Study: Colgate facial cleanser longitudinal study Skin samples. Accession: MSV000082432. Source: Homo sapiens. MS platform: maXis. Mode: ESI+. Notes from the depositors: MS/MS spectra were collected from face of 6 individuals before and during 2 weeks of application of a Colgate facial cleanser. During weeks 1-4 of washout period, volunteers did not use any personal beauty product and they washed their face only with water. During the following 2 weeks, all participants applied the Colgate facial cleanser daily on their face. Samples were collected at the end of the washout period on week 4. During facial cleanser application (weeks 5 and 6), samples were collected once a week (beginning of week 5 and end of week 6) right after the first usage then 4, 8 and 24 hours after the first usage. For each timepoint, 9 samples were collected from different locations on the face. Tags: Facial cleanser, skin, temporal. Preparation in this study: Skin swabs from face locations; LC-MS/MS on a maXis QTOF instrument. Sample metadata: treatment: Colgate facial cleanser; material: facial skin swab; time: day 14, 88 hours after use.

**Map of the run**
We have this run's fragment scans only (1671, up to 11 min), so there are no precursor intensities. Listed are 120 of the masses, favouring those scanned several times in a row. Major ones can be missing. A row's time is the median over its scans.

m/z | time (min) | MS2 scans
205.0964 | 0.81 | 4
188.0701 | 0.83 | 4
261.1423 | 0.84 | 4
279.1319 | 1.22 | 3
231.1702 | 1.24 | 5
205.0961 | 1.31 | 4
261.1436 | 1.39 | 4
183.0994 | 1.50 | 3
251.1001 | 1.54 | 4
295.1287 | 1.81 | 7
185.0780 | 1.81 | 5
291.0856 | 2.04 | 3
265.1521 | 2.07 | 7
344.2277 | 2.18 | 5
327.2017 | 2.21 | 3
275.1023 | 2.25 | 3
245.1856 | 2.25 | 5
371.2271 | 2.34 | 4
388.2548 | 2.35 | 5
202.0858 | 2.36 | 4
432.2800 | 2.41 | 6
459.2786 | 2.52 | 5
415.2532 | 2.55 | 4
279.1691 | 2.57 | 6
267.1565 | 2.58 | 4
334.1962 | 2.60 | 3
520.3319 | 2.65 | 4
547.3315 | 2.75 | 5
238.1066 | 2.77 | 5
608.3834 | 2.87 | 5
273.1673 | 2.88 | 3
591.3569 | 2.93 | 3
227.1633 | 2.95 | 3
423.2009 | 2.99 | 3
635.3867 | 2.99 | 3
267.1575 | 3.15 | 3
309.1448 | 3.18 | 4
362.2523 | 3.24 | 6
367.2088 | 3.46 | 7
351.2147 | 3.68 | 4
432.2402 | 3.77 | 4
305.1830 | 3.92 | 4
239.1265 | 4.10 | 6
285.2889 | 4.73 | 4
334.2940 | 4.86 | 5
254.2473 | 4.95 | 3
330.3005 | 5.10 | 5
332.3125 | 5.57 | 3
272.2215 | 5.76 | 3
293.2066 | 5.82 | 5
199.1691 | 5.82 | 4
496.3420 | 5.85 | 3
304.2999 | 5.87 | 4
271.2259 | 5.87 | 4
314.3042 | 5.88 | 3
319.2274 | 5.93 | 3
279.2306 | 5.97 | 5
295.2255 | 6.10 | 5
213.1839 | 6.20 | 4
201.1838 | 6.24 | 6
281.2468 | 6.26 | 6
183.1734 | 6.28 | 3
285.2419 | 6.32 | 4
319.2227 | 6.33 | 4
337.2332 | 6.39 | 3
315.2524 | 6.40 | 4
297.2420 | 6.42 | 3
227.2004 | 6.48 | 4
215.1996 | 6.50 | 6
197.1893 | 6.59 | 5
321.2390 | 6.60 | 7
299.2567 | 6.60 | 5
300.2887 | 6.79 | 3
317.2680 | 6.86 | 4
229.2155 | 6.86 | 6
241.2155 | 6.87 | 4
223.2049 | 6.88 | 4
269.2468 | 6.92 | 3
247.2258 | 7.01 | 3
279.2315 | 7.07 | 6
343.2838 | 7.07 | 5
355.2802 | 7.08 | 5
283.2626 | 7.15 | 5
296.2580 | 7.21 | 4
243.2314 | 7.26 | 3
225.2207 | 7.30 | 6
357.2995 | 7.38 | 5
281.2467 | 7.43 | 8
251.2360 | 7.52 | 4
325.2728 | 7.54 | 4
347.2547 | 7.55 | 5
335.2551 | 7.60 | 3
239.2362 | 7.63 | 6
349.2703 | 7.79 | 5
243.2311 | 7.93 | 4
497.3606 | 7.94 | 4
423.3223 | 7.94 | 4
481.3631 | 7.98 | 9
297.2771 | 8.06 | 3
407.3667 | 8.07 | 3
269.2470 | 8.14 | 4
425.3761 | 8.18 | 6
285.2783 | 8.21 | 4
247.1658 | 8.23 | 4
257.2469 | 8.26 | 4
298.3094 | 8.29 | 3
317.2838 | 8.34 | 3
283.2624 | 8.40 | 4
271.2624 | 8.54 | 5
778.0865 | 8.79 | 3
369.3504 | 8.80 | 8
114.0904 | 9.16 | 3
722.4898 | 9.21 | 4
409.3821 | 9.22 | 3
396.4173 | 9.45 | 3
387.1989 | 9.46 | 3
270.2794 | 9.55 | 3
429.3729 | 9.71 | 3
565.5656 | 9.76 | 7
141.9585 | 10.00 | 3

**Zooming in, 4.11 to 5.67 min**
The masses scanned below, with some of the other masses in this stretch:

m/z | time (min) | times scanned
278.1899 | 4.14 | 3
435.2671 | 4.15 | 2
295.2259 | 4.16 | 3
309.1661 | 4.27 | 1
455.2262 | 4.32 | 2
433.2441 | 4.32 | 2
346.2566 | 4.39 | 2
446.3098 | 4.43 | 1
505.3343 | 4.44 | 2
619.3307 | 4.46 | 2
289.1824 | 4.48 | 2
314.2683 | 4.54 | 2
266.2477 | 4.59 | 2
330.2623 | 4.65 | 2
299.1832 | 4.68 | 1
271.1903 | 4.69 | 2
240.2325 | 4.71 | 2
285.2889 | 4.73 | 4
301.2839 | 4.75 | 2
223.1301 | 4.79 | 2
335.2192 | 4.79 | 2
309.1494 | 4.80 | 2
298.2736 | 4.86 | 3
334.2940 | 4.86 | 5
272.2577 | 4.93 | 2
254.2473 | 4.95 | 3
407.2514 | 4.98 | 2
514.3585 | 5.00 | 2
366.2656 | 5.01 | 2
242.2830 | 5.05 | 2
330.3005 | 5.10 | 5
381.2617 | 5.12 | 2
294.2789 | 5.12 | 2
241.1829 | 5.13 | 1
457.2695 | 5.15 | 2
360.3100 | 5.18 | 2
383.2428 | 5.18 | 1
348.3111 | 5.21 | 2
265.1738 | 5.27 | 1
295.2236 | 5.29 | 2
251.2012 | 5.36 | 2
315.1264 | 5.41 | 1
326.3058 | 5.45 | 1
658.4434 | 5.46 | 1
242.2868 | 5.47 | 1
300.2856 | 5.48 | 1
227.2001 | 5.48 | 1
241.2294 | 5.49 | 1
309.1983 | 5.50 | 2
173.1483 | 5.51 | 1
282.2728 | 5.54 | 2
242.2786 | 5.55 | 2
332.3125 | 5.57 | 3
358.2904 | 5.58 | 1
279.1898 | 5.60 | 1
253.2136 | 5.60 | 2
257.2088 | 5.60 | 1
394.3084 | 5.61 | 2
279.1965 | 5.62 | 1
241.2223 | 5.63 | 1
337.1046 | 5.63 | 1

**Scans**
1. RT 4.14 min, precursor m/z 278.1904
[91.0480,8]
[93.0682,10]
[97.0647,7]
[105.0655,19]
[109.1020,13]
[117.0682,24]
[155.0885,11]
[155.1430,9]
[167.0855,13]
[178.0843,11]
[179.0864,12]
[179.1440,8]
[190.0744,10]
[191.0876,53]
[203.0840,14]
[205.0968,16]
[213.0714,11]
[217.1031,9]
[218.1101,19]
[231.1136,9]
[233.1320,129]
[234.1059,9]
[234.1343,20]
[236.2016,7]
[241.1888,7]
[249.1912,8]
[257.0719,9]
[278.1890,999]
Ion formula C20H24N+; adduct and structure open. Estimated probability 1.00.
Annotated peaks: 278.1890 = precursor; 233.1320 = C18H17+ (C2H7N lost); 179.0864 = C14H11+ (C6H13N lost); 167.0855 = C13H11+; 109.1020 = C8H13+

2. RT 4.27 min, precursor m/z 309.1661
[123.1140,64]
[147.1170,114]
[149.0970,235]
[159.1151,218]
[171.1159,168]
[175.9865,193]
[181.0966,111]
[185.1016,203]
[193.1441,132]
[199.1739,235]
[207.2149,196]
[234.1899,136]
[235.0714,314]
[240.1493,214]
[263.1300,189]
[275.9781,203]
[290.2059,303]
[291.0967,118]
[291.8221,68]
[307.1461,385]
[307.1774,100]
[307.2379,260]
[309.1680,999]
By mass alone: 149.0970 C10H13O+, 147.1170 C11H15+.

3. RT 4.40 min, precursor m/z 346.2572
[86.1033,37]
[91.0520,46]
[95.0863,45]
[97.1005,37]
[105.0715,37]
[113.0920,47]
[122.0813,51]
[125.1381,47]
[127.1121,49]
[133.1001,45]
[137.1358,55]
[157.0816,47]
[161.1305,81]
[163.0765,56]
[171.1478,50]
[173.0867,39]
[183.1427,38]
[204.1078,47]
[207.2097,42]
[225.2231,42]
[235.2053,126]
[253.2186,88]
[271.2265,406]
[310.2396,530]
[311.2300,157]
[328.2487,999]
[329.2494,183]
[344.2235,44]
Ion C18H36NO5+, likely [M+H]+ of C18H35NO5; structure open. Estimated probability 0.93.
Annotated peaks: 328.2487 = C18H34NO4+ (H2O lost); 310.2396 = C18H32NO3+ (2 H2O lost); 271.2265 = C16H31O3+ (C2H5NO2 lost); 235.2053 = C16H27O+; 207.2097 = C15H27+; 133.1001 = C10H13+; 127.1121 = C8H15O+; 122.0813 = C4H12NO3+; 95.0863 = C7H11+
Ranked candidates for C18H35NO5 [M+H]+: CCCCCCC(O)C(O)CCCCCCCC(=O)NCC(=O)O (in silico) (0.05); O=C(O)CNC(=O)CCCCCCCC(O)CCCCCCCO (in silico) (0.04); O=C(O)CNC(=O)CCCCCCCCC(O)CCCCCCO (in silico) (0.04); none of these (0.87)

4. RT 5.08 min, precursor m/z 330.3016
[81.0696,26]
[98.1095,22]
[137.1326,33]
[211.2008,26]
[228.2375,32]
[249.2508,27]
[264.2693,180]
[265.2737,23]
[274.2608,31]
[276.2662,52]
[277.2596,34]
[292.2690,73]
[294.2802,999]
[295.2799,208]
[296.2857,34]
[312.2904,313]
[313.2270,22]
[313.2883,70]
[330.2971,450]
Ion C19H40NO3+, likely [M+H]+ of C19H39NO3; structure open. Estimated probability 0.94.
Annotated peaks: 330.2971 = precursor; 312.2904 = C19H38NO2+ (H2O lost); 294.2802 = C19H36NO+ (2 H2O lost); 276.2662 = C19H34N+ (3 H2O lost); 264.2693 = C18H34N+

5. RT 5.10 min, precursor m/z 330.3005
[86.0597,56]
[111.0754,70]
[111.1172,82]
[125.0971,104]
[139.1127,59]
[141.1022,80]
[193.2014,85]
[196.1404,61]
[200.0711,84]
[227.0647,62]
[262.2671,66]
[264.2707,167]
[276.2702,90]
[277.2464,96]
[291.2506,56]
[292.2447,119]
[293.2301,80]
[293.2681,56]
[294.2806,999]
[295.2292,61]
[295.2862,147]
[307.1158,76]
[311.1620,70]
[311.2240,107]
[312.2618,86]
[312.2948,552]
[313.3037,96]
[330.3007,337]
Ion formula C19H40NO3+; adduct and structure open. Estimated probability 0.92.
Annotated peaks: 330.3007 = precursor; 294.2806 = C19H36NO+ (2 H2O lost); 276.2702 = C19H34N+ (3 H2O lost); 139.1127 = C9H15O+; 125.0971 = C8H13O+; 111.1172 = C8H15+; 86.0597 = C4H8NO+

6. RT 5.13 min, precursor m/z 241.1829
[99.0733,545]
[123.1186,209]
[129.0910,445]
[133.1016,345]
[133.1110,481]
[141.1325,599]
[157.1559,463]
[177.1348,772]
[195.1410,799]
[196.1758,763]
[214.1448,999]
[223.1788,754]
Neutral losses: C2H6O to 195.1410.

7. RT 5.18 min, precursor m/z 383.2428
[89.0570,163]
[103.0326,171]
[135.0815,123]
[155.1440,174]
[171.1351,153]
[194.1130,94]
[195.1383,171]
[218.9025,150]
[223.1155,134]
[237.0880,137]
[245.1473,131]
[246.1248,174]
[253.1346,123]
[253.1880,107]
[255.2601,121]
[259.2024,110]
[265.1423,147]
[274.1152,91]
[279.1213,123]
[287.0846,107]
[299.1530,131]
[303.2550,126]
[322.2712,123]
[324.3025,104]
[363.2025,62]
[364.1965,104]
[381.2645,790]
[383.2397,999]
By mass alone: 155.1440 C10H19O+, 135.0815 C9H11O+.

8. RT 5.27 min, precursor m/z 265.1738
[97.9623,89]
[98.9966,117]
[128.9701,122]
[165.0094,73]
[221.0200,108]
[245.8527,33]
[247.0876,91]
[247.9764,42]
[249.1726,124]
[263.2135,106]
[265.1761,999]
Tentative composition C12H29N2S2+. This scan alone may not settle the call.

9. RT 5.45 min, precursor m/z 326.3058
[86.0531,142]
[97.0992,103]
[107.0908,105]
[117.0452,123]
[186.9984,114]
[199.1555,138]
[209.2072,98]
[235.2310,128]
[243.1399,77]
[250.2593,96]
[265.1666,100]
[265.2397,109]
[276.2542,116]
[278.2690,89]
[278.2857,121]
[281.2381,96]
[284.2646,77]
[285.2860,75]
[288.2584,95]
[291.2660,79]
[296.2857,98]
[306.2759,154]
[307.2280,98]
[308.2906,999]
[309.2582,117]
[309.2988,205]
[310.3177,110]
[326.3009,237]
Ion formula C20H40NO2+; adduct and structure open.

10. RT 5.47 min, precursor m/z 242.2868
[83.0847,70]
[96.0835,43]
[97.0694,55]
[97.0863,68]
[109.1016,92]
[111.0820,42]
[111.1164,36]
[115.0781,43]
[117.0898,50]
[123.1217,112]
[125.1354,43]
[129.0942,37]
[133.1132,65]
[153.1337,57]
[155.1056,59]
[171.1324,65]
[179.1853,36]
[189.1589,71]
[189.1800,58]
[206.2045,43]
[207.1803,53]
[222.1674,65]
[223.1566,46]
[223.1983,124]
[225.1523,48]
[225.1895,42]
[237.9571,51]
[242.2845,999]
No annotation.

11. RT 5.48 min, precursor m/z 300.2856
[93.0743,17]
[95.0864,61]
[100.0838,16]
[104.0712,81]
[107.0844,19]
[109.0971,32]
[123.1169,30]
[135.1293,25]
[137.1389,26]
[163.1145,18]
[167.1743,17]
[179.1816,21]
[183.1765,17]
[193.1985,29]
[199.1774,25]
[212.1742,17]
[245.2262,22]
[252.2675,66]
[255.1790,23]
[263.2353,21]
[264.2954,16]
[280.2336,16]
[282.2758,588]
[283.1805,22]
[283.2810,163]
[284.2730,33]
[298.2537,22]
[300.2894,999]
Neutral losses: H2O to 282.2758. By mass alone: 95.0864 C7H11+.

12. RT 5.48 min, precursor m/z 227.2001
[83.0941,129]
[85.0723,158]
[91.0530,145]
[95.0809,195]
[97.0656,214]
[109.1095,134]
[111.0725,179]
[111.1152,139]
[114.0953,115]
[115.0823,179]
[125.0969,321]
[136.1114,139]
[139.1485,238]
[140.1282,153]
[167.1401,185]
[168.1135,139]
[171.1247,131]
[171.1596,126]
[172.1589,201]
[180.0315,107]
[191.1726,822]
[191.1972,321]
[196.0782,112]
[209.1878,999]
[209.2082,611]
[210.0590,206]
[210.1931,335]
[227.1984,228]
Ion C14H27O2+, likely [M+H]+ of C14H26O2; structure open. Much of the strong signal is not assigned to this ion.

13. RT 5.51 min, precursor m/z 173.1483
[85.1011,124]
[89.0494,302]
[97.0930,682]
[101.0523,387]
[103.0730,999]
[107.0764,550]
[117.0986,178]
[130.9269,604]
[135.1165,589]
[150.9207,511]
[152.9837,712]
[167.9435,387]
Unassigned.

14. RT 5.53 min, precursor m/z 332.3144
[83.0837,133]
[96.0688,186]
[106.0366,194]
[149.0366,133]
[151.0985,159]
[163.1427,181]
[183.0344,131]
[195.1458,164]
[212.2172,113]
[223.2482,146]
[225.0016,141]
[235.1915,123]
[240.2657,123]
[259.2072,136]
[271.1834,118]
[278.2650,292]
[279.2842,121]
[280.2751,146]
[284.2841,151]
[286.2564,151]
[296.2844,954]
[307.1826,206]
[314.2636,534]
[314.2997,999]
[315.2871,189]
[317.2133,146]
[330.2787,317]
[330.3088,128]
Tentative composition C19H42NO3+. This scan alone may not settle the call.

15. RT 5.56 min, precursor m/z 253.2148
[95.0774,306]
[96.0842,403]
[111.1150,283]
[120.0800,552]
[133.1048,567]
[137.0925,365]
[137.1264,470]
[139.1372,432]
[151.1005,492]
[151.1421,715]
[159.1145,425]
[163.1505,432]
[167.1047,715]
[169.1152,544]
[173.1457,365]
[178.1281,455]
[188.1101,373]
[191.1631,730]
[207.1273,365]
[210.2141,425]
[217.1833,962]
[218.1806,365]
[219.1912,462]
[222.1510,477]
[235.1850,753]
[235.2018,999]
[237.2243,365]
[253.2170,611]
Unknown.

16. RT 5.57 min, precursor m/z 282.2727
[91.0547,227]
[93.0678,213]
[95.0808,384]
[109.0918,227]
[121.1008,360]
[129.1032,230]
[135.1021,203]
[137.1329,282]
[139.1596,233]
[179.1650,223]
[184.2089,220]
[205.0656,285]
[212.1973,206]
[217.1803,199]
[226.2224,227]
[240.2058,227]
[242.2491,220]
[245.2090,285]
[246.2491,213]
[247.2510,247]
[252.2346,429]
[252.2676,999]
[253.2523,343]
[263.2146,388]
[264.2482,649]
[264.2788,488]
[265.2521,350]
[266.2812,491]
Not annotated.

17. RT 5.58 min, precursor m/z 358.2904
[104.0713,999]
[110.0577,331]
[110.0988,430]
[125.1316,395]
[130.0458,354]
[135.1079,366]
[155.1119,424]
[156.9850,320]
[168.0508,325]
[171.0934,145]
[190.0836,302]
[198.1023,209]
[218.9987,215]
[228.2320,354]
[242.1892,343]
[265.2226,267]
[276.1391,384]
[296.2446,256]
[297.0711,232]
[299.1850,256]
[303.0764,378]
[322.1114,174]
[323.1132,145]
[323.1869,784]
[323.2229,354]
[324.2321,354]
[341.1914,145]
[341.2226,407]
By mass alone: 125.1316 C9H17+, 104.0713 C4H10NO2+.

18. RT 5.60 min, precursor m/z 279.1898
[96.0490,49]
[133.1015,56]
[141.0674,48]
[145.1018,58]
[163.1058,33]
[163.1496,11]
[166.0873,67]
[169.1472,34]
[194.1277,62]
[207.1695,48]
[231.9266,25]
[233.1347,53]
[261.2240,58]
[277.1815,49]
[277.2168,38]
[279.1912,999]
By mass alone: 145.1018 C11H13+, 133.1015 C10H13+.

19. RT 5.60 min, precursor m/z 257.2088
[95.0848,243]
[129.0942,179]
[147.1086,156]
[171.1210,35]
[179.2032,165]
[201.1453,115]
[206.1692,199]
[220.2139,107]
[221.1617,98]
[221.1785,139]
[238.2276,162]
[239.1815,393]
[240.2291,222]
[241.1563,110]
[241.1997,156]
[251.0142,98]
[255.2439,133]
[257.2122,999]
Tentative composition C15H29O3+. This scan alone may not settle the call. Much of the strong signal is not assigned to this ion.

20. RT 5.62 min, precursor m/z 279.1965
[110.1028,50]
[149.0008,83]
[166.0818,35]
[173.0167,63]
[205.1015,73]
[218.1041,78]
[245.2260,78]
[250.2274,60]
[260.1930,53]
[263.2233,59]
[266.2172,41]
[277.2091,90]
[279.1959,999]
Tentative composition C17H27O3+. This scan alone may not settle the call.

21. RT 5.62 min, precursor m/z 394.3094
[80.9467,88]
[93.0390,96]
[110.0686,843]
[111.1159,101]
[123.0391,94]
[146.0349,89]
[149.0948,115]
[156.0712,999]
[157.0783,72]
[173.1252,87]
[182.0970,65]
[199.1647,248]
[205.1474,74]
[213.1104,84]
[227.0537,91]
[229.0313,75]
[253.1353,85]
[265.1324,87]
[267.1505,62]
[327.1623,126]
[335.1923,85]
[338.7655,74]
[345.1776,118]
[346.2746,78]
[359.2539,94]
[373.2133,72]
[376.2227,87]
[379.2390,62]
By mass alone: 111.1159 C8H15+.

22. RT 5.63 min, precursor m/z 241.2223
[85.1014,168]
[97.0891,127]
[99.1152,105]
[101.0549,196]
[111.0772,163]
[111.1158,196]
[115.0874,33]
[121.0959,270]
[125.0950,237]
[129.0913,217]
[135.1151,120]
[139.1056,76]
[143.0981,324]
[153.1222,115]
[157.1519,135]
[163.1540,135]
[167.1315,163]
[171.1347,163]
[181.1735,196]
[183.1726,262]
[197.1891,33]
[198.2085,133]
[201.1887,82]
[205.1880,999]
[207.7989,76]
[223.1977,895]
Not annotated.

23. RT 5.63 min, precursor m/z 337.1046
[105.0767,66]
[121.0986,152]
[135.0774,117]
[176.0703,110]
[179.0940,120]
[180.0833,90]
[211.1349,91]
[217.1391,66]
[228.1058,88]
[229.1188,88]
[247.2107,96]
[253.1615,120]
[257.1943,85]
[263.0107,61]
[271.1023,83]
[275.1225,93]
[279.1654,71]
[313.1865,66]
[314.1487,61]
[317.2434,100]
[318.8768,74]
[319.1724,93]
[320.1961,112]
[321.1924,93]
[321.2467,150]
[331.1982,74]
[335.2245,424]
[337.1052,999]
Ion formula C18H18NaO5+; adduct and structure open. Another ion of the same compound would help confirm this.

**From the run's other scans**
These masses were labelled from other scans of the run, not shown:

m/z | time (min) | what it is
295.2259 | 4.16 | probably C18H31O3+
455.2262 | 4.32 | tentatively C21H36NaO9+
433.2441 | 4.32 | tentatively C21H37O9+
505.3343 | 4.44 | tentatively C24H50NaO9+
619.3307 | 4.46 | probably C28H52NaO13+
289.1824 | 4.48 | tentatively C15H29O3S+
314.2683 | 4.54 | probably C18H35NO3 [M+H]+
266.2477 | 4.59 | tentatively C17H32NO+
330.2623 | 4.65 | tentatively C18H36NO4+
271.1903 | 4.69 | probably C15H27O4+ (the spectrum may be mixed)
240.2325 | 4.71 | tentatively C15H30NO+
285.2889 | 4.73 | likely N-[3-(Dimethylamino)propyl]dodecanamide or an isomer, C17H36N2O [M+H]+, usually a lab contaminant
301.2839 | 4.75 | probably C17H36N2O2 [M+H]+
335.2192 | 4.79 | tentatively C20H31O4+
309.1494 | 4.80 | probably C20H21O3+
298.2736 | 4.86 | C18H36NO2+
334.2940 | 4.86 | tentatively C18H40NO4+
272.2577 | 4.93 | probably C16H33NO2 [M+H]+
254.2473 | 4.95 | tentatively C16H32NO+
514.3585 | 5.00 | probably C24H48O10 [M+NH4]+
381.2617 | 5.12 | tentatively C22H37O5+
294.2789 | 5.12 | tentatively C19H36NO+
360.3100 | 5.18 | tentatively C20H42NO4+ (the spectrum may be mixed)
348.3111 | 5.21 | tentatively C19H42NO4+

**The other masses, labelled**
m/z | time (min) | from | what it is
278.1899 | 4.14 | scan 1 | C20H24N+
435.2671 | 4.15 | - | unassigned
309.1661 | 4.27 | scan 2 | unassigned
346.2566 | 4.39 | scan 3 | probably C18H35NO5 [M+H]+
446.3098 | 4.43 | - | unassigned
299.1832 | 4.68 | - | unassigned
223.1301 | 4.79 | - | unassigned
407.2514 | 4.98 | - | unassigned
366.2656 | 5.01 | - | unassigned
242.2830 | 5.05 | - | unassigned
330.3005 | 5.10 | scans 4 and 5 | probably C19H39NO3 [M+H]+
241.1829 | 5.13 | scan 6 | unassigned
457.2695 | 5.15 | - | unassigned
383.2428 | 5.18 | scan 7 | unassigned
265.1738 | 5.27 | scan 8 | tentatively C12H29N2S2+
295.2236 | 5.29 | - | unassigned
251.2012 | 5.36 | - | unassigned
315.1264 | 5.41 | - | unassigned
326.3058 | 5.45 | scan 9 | probably C20H40NO2+
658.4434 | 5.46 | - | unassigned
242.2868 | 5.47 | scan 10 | unassigned
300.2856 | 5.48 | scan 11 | unassigned
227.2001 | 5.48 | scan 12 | probably C14H26O2 [M+H]+ (the spectrum may be mixed)
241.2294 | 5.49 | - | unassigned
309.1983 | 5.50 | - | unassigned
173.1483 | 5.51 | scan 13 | unassigned
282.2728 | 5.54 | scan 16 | unassigned
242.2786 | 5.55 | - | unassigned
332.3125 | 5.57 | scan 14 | tentatively C19H42NO3+
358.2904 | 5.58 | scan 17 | unassigned
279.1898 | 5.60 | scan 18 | unassigned
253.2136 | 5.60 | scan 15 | unassigned
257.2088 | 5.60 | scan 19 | tentatively C15H29O3+ (the spectrum may be mixed)
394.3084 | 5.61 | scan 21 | unassigned
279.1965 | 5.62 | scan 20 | tentatively C17H27O3+
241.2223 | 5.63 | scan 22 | unassigned
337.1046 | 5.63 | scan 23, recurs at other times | probably C18H18NaO5+ (perhaps background, or a peak's tail)